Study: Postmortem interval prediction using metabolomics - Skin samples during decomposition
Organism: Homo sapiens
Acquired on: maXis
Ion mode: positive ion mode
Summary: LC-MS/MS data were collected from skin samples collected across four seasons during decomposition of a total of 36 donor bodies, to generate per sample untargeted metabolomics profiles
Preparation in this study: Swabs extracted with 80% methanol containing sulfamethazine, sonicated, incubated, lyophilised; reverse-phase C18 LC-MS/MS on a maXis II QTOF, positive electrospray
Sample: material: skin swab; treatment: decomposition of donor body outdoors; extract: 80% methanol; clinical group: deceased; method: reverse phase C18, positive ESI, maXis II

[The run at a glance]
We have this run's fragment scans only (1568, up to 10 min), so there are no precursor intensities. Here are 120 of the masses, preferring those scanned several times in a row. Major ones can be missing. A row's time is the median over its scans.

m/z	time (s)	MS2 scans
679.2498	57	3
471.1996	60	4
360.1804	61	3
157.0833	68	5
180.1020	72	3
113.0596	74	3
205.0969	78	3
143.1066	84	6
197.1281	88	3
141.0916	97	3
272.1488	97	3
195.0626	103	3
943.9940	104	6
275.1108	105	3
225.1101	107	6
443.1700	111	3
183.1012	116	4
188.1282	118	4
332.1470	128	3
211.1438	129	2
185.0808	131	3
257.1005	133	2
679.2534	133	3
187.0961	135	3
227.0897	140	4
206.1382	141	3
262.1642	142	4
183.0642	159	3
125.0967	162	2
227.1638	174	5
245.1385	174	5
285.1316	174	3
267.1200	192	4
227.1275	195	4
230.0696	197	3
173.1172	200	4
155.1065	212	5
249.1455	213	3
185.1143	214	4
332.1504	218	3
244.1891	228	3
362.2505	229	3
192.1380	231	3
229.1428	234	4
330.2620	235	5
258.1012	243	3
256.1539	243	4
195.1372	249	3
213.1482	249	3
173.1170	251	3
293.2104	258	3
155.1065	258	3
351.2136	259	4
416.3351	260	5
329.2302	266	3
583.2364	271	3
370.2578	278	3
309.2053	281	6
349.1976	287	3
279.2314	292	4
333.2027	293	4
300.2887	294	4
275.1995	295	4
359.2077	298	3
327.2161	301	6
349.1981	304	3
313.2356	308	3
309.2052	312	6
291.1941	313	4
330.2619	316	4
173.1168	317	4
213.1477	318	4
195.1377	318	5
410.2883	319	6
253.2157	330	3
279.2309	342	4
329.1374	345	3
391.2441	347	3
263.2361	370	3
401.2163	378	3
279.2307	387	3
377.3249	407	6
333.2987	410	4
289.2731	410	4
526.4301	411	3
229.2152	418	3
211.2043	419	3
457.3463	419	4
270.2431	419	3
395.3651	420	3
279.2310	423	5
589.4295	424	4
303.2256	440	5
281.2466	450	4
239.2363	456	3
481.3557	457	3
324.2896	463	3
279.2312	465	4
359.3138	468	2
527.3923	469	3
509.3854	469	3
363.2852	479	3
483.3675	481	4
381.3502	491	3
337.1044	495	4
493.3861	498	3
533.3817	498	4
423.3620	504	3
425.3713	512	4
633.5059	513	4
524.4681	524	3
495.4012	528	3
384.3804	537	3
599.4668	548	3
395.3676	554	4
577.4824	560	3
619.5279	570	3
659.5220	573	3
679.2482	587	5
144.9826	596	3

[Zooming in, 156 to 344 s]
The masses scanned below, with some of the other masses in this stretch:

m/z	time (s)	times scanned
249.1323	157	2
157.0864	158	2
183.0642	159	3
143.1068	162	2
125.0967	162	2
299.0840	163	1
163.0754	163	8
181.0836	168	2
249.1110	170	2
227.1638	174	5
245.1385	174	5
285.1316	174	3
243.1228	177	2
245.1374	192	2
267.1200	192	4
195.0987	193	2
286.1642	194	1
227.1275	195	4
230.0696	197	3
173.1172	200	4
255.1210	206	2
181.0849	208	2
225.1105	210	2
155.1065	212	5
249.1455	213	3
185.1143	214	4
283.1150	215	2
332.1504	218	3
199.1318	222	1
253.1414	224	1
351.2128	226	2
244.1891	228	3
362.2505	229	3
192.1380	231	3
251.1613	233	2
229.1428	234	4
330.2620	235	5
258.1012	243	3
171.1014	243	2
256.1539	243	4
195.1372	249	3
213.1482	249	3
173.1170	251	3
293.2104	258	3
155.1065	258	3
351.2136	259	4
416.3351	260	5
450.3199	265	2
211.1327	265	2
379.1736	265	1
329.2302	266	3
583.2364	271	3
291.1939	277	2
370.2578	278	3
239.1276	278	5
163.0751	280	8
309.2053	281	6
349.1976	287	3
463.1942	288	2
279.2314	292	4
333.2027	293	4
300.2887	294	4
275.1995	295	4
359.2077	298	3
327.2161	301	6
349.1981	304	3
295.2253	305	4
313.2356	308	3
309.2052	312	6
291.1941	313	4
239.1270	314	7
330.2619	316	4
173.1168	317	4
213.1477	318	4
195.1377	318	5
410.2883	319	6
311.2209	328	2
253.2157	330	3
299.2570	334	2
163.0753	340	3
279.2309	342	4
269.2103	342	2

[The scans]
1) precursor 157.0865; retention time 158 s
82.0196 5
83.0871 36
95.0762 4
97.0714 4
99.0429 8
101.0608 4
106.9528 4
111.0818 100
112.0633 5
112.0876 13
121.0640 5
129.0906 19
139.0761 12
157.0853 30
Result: Composition C8H13O3+; not identified further. Estimated probability 1.00.
Peak formulas, by exact mass: 157.0853 C8H13O3+ (precursor) | 139.0761 C8H11O2+ | 129.0906 C7H13O2+ | 121.0640 C8H9O+ | 111.0818 C7H11O+ | 101.0608 C5H9O2+ | 99.0429 C5H7O2+ | 83.0871 C6H11+

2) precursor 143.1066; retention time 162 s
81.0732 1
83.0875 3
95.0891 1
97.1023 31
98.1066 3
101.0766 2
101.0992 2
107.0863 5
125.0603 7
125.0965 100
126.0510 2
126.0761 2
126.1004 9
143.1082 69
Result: Likely formula C8H14O2 ([M+H]+, ion C8H15O2+). Estimated probability 0.98. Likely class: Lactones.
Peak formulas, by exact mass: 143.1082 C8H15O2+ (precursor) | 125.0965 C8H13O+ | 107.0863 C8H11+ | 97.1023 C7H13+
Ranked candidates for C8H14O2 [M+H]+: CCCC1CCCC(=O)O1: 29% | gamma-Octanolactone, CCCCC1CCC(=O)O1: 12% | none of these: 59%

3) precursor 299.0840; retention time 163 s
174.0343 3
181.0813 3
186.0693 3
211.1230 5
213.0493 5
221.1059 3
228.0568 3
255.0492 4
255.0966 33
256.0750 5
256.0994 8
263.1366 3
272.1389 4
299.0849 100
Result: Precursor loses CO2 to 255.0966. Candidate ion formulas, none certain: C16H15N2O2S+, score 0.34.

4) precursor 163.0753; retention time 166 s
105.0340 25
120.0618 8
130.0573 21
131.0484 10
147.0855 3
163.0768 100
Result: Composition C10H11O2+; not identified further. Possibly formed in the source. Estimated probability 1.00.
Peak formulas, by exact mass: 163.0768 C10H11O2+ (precursor) | 131.0484 C9H7O+ | 105.0340 C7H5O+

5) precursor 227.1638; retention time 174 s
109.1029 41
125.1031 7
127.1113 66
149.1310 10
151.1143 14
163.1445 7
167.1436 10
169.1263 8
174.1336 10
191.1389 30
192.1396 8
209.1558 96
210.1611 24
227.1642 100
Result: Likely formula C13H22O3 ([M+H]+, ion C13H23O3+). Estimated probability 0.91.
Peak formulas, by exact mass: 227.1642 C13H23O3+ (precursor) | 209.1558 C13H21O2+ | 167.1436 C11H19O+ | 149.1310 C11H17+ | 127.1113 C8H15O+ | 109.1029 C8H13+

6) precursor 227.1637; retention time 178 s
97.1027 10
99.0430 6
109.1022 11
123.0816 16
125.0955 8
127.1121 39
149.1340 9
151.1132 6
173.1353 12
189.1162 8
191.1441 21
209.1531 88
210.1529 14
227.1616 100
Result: Composition C13H23O3+; not identified further. Estimated probability 1.00.
Peak formulas, by exact mass: 209.1531 C13H21O2+ | 191.1441 C13H19O+ | 151.1132 C10H15O+ | 149.1340 C11H17+ | 127.1121 C8H15O+ | 125.0955 C8H13O+ | 123.0816 C8H11O+ | 109.1022 C8H13+ | 99.0430 C5H7O2+ | 97.1027 C7H13+

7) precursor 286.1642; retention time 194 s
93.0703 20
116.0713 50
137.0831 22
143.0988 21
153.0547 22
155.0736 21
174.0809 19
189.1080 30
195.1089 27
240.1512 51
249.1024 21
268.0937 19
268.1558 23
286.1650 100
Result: Precursor loses H2O to 268.1558. Fragments with one fitting formula: 116.0713 C5H10NO2+, 93.0703 C7H9+.

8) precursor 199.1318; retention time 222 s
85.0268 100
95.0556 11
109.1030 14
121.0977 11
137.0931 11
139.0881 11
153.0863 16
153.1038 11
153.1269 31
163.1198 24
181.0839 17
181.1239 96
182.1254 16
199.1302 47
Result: Composition C11H19O3+; not identified further. This scan alone may not settle the call. Estimated probability 0.94.
Peak formulas, by exact mass: 181.1239 C11H17O2+ | 153.1269 C10H17O+ | 109.1030 C8H13+ | 85.0268 C4H5O2+

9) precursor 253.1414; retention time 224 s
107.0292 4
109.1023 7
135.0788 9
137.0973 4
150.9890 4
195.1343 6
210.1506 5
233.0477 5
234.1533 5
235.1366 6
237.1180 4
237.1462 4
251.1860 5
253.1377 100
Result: Fragments with one fitting formula: 109.1023 C8H13+.

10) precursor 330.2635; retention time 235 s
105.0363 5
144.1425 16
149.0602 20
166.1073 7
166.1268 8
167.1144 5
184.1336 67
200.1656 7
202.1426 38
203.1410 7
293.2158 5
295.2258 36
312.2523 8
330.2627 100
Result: Composition C18H36NO4+; not identified further. Estimated probability 0.96.
Peak formulas, by exact mass: 330.2627 C18H36NO4+ (precursor) | 312.2523 C18H34NO3+ | 295.2258 C18H31O3+ | 202.1426 C10H20NO3+ | 200.1656 C11H22NO2+ | 184.1336 C10H18NO2+ | 166.1073 C6H16NO4+ | 149.0602 C9H9O2+

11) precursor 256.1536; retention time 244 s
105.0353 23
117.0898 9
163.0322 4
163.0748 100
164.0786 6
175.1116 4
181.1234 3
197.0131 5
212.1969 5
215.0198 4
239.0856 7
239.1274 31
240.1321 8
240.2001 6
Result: Likely formula C13H18O4 ([M+NH4]+, ion C13H22NO4+). Estimated probability 0.95. Likely class: Benzene and substituted derivatives.
Peak formulas, by exact mass: 239.1274 C13H19O4+ | 163.0748 C10H11O2+ | 117.0898 C6H13O2+ | 105.0353 C7H5O+

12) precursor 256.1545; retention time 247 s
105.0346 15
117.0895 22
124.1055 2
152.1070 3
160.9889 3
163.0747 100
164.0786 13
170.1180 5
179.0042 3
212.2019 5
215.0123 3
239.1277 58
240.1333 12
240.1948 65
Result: Likely formula C13H18O4 ([M+NH4]+, ion C13H22NO4+). Estimated probability 0.95. Likely class: Benzene and substituted derivatives.
Peak formulas, by exact mass: 239.1277 C13H19O4+ | 170.1180 C9H16NO2+ | 163.0747 C10H11O2+ | 117.0895 C6H13O2+ | 105.0346 C7H5O+

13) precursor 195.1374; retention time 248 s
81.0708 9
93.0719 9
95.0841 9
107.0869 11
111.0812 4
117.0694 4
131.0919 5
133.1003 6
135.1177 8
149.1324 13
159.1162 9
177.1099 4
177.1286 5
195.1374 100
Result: Composition C12H19O2+; not identified further. Estimated probability 1.00.
Peak formulas, by exact mass: 195.1374 C12H19O2+ (precursor) | 177.1286 C12H17O+ | 159.1162 C12H15+ | 149.1324 C11H17+ | 135.1177 C10H15+ | 133.1003 C10H13+ | 117.0694 C9H9+ | 111.0812 C7H11O+ | 107.0869 C8H11+ | 95.0841 C7H11+ | 81.0708 C6H9+

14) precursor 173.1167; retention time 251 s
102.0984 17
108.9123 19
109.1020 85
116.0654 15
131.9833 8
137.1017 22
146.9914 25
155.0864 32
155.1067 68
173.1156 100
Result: Likely formula C9H16O3 ([M+H]+, ion C9H17O3+). Estimated probability 0.95.
Peak formulas, by exact mass: 173.1156 C9H17O3+ (precursor) | 155.1067 C9H15O2+ | 109.1020 C8H13+
Ranked candidates for C9H16O3 [M+H]+: Hexacyclonate, O=C(O)CC1(CO)CCCCC1: 18% | none of these: 82%

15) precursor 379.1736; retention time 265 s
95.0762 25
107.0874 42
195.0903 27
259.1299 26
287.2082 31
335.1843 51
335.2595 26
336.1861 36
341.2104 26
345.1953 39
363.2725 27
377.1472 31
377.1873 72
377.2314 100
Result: Precursor loses CO2 to 335.1843.

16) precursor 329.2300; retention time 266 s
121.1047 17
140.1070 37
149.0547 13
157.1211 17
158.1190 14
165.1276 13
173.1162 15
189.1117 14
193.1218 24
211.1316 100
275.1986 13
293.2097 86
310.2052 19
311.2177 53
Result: Best ion formula, uncertain: C18H33O5+. Estimated probability 0.58.
Peak formulas, by exact mass: 293.2097 C18H29O3+ | 275.1986 C18H27O2+ | 211.1316 C12H19O3+ | 189.1117 C9H17O4+ | 173.1162 C9H17O3+ | 165.1276 C11H17O+ | 157.1211 C9H17O2+

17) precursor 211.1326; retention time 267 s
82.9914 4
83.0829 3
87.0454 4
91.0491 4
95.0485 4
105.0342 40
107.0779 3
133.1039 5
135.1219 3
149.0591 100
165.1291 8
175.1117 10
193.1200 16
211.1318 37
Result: Likely formula C12H18O3 ([M+H]+, ion C12H19O3+). This scan alone may not settle the call. Estimated probability 0.79.
Peak formulas, by exact mass: 211.1318 C12H19O3+ (precursor) | 175.1117 C12H15O+ | 165.1291 C11H17O+ | 149.0591 C9H9O2+ | 105.0342 C7H5O+

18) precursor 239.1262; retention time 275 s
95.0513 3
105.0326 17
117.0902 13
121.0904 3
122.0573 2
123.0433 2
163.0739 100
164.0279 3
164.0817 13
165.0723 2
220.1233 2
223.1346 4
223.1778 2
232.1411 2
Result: Likely formula C13H18O4 ([M+H]+, ion C13H19O4+). Estimated probability 0.96. Likely class: Benzene and substituted derivatives.
Peak formulas, by exact mass: 163.0739 C10H11O2+ | 117.0902 C6H13O2+ | 105.0326 C7H5O+

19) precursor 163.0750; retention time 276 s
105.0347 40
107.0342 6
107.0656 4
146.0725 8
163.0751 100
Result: Composition C10H11O2+; not identified further. Possibly formed in the source. Estimated probability 0.95.
Peak formulas, by exact mass: 163.0751 C10H11O2+ (precursor) | 105.0347 C7H5O+

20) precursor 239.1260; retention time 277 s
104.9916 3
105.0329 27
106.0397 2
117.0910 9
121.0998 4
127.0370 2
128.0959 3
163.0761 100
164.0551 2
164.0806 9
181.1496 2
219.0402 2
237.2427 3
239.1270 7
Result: Likely formula C13H18O4 ([M+H]+, ion C13H19O4+). Estimated probability 0.98. Likely class: Benzene and substituted derivatives.
Peak formulas, by exact mass: 239.1270 C13H19O4+ (precursor) | 163.0761 C10H11O2+ | 117.0910 C6H13O2+ | 105.0329 C7H5O+

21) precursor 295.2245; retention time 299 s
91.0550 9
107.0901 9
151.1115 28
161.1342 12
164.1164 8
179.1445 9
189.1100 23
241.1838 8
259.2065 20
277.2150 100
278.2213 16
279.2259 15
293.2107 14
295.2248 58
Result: Composition C18H31O3+; not identified further. Estimated probability 0.99.
Peak formulas, by exact mass: 295.2248 C18H31O3+ (precursor) | 277.2150 C18H29O2+ | 259.2065 C18H27O+ | 179.1445 C12H19O+ | 161.1342 C12H17+ | 151.1115 C10H15O+ | 91.0550 C7H7+

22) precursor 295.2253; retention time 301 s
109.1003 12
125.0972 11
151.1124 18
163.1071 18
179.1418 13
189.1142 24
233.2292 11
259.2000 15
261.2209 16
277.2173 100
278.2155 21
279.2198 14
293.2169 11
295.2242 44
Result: Composition C18H31O3+; not identified further. Estimated probability 0.99.
Peak formulas, by exact mass: 295.2242 C18H31O3+ (precursor) | 277.2173 C18H29O2+ | 179.1418 C12H19O+ | 151.1124 C10H15O+ | 125.0972 C8H13O+ | 109.1003 C8H13+

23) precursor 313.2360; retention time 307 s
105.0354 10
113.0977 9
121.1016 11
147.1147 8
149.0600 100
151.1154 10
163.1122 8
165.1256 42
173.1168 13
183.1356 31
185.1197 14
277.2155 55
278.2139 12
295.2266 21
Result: Composition C18H33O4+; not identified further. Estimated probability 0.99.
Peak formulas, by exact mass: 295.2266 C18H31O3+ | 277.2155 C18H29O2+ | 173.1168 C9H17O3+ | 163.1122 C11H15O+ | 149.0600 C9H9O2+ | 121.1016 C9H13+ | 113.0977 C7H13O+

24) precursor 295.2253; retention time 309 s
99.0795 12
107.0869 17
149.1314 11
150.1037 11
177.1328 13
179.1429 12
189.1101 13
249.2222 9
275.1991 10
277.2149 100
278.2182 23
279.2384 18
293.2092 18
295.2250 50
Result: Composition C18H31O3+; not identified further. Estimated probability 1.00.
Peak formulas, by exact mass: 295.2250 C18H31O3+ (precursor) | 277.2149 C18H29O2+ | 249.2222 C17H29O+ | 179.1429 C12H19O+ | 149.1314 C11H17+ | 107.0869 C8H11+ | 99.0795 C6H11O+

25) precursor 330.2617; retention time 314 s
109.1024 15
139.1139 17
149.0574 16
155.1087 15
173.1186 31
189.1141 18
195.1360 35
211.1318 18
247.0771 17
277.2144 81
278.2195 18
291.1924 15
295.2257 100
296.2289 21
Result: Composition C18H36NO4+; not identified further. Estimated probability 0.92.
Peak formulas, by exact mass: 295.2257 C18H31O3+ | 277.2144 C18H29O2+ | 189.1141 C9H17O4+ | 173.1186 C9H17O3+ | 109.1024 C8H13+

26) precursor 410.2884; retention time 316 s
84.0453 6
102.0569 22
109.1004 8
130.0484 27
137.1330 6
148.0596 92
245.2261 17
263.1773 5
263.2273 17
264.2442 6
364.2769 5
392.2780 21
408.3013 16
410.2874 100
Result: Likely formula C23H39NO5 ([M+H]+, ion C23H40NO5+). Estimated probability 0.84. Likely class: Carboxylic acids and derivatives.
Peak formulas, by exact mass: 410.2874 C23H40NO5+ (precursor) | 392.2780 C23H38NO4+ | 263.1773 C20H23+ | 245.2261 C18H29+ | 148.0596 C5H10NO4+ | 137.1330 C10H17+ | 130.0484 C5H8NO3+ | 109.1004 C8H13+ | 84.0453 C4H6NO+

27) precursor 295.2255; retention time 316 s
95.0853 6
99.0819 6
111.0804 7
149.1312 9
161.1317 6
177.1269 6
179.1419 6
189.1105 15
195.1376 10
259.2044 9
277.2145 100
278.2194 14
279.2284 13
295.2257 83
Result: Composition C18H31O3+; not identified further. Estimated probability 1.00.
Peak formulas, by exact mass: 295.2257 C18H31O3+ (precursor) | 277.2145 C18H29O2+ | 259.2044 C18H27O+ | 195.1376 C12H19O2+ | 179.1419 C12H19O+ | 177.1269 C12H17O+ | 161.1317 C12H17+ | 149.1312 C11H17+ | 111.0804 C7H11O+ | 99.0819 C6H11O+ | 95.0853 C7H11+

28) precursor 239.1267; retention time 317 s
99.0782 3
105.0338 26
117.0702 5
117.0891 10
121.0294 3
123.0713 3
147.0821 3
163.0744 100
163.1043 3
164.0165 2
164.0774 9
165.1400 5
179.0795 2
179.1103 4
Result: Likely formula C13H18O4 ([M+H]+, ion C13H19O4+). Estimated probability 0.97. Likely class: Benzene and substituted derivatives.
Peak formulas, by exact mass: 163.0744 C10H11O2+ | 117.0702 C9H9+ | 105.0338 C7H5O+

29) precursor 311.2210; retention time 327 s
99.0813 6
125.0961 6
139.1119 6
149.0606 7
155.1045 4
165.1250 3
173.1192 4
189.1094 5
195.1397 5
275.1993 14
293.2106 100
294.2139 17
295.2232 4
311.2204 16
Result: Likely formula C18H30O4 ([M+H]+, ion C18H31O4+). Estimated probability 0.89.
Peak formulas, by exact mass: 311.2204 C18H31O4+ (precursor) | 293.2106 C18H29O3+ | 275.1993 C18H27O2+ | 195.1397 C12H19O2+ | 149.0606 C9H9O2+ | 139.1119 C9H15O+ | 125.0961 C8H13O+ | 99.0813 C6H11O+

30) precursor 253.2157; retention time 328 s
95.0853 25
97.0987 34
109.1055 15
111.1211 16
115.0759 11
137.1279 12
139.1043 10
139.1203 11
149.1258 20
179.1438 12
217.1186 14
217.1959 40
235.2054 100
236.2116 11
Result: Composition C16H29O2+; not identified further. Estimated probability 0.97.
Peak formulas, by exact mass: 235.2054 C16H27O+ | 217.1959 C16H25+ | 179.1438 C12H19O+ | 115.0759 C6H11O2+ | 95.0853 C7H11+

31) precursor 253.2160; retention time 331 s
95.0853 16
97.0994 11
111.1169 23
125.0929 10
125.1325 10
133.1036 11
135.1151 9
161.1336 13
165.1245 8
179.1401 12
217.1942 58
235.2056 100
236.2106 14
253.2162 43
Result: Composition C16H29O2+; not identified further. Estimated probability 0.99.
Peak formulas, by exact mass: 253.2162 C16H29O2+ (precursor) | 235.2056 C16H27O+ | 217.1942 C16H25+ | 125.1325 C9H17+ | 111.1169 C8H15+ | 95.0853 C7H11+

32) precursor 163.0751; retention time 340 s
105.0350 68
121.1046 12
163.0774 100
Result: Composition C10H11O2+; not identified further. Possibly formed in the source. Estimated probability 1.00.
Peak formulas, by exact mass: 105.0350 C7H5O+

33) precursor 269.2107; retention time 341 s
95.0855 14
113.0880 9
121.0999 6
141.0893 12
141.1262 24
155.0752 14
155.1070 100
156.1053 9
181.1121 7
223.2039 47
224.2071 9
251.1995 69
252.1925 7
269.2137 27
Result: Composition C16H29O3+; not identified further. Estimated probability 0.95.
Peak formulas, by exact mass: 269.2137 C16H29O3+ (precursor) | 251.1995 C16H27O2+ | 223.2039 C15H27O+ | 155.1070 C9H15O2+ | 141.1262 C9H17O+ | 121.0999 C9H13+ | 95.0855 C7H11+

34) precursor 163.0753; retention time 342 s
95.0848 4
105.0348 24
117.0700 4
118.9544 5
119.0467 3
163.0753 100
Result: Composition C10H11O2+; not identified further. Possibly formed in the source. Estimated probability 0.97.
Peak formulas, by exact mass: 163.0753 C10H11O2+ (precursor) | 117.0700 C9H9+ | 105.0348 C7H5O+

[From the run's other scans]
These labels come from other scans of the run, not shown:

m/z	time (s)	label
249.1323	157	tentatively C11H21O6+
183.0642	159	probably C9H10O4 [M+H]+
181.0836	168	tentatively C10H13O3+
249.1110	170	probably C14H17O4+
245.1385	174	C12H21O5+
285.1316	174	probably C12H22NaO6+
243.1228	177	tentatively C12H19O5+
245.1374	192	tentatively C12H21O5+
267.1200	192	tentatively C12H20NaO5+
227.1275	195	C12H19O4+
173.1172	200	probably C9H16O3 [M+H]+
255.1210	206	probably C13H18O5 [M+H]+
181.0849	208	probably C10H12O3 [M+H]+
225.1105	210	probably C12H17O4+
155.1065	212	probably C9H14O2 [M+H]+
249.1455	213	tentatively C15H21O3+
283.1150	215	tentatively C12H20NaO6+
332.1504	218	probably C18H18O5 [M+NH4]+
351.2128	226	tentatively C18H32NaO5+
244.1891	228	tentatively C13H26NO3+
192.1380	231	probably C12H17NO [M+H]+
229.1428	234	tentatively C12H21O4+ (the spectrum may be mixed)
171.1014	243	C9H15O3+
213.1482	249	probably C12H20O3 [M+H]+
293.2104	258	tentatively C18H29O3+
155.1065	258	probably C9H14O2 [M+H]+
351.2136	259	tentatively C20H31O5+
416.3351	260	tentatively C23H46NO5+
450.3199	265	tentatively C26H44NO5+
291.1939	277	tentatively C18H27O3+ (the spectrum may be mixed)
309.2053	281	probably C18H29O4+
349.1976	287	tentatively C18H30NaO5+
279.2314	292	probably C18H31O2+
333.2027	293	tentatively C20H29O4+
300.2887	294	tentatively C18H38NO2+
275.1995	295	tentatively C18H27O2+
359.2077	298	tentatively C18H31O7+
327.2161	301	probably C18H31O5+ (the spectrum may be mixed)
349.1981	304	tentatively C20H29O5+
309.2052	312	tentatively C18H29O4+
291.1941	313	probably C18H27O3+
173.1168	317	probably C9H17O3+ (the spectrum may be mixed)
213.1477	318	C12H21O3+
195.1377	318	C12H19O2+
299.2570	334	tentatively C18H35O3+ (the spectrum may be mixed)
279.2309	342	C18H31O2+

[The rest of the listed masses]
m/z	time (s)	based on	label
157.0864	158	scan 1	C8H13O3+
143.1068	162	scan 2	probably C8H14O2 [M+H]+
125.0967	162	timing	probably [M+H-H2O]+ of the molecule that gives 143.1068 (C8H14O2)
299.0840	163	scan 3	not assigned
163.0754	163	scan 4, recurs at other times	C10H11O2+ (perhaps background, or a peak's tail)
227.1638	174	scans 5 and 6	probably C13H22O3 [M+H]+
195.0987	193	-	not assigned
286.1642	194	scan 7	not assigned
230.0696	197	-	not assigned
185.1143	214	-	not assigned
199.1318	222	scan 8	probably C11H19O3+
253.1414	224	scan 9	not assigned
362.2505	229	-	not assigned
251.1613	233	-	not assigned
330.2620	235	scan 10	C18H36NO4+
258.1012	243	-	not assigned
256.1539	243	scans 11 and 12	probably C13H18O4 [M+NH4]+
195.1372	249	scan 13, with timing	probably [M+H-H2O]+ of the molecule that gives 213.1482 (C12H20O3)
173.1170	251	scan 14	probably C9H16O3 [M+H]+
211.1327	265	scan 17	probably C12H18O3 [M+H]+
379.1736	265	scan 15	not assigned
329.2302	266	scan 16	tentatively C18H33O5+
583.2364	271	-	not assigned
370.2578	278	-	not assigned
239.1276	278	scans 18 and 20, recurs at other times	probably C13H18O4 [M+H]+ (perhaps background, or a peak's tail)
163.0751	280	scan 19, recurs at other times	C10H11O2+ (perhaps background, or a peak's tail)
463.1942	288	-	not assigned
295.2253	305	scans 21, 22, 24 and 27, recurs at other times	C18H31O3+ (perhaps background, or a peak's tail)
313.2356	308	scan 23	C18H33O4+
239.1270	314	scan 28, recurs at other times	probably C13H18O4 [M+H]+ (perhaps background, or a peak's tail)
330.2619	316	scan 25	C18H36NO4+
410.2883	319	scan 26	probably C23H39NO5 [M+H]+
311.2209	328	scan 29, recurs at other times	probably C18H30O4 [M+H]+ (perhaps background, or a peak's tail)
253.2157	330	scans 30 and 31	C16H29O2+
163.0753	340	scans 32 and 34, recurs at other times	C10H11O2+ (perhaps background, or a peak's tail)
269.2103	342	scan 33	C16H29O3+

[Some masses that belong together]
- At 162 s, 2 masses probably come from one molecule, C8H14O2: 143.1068 [M+H]+ and 125.0967 [M+H-H2O]+.
- At 249 s, 2 masses probably come from one molecule, C12H20O3: 213.1482 [M+H]+ and 195.1372 [M+H-H2O]+.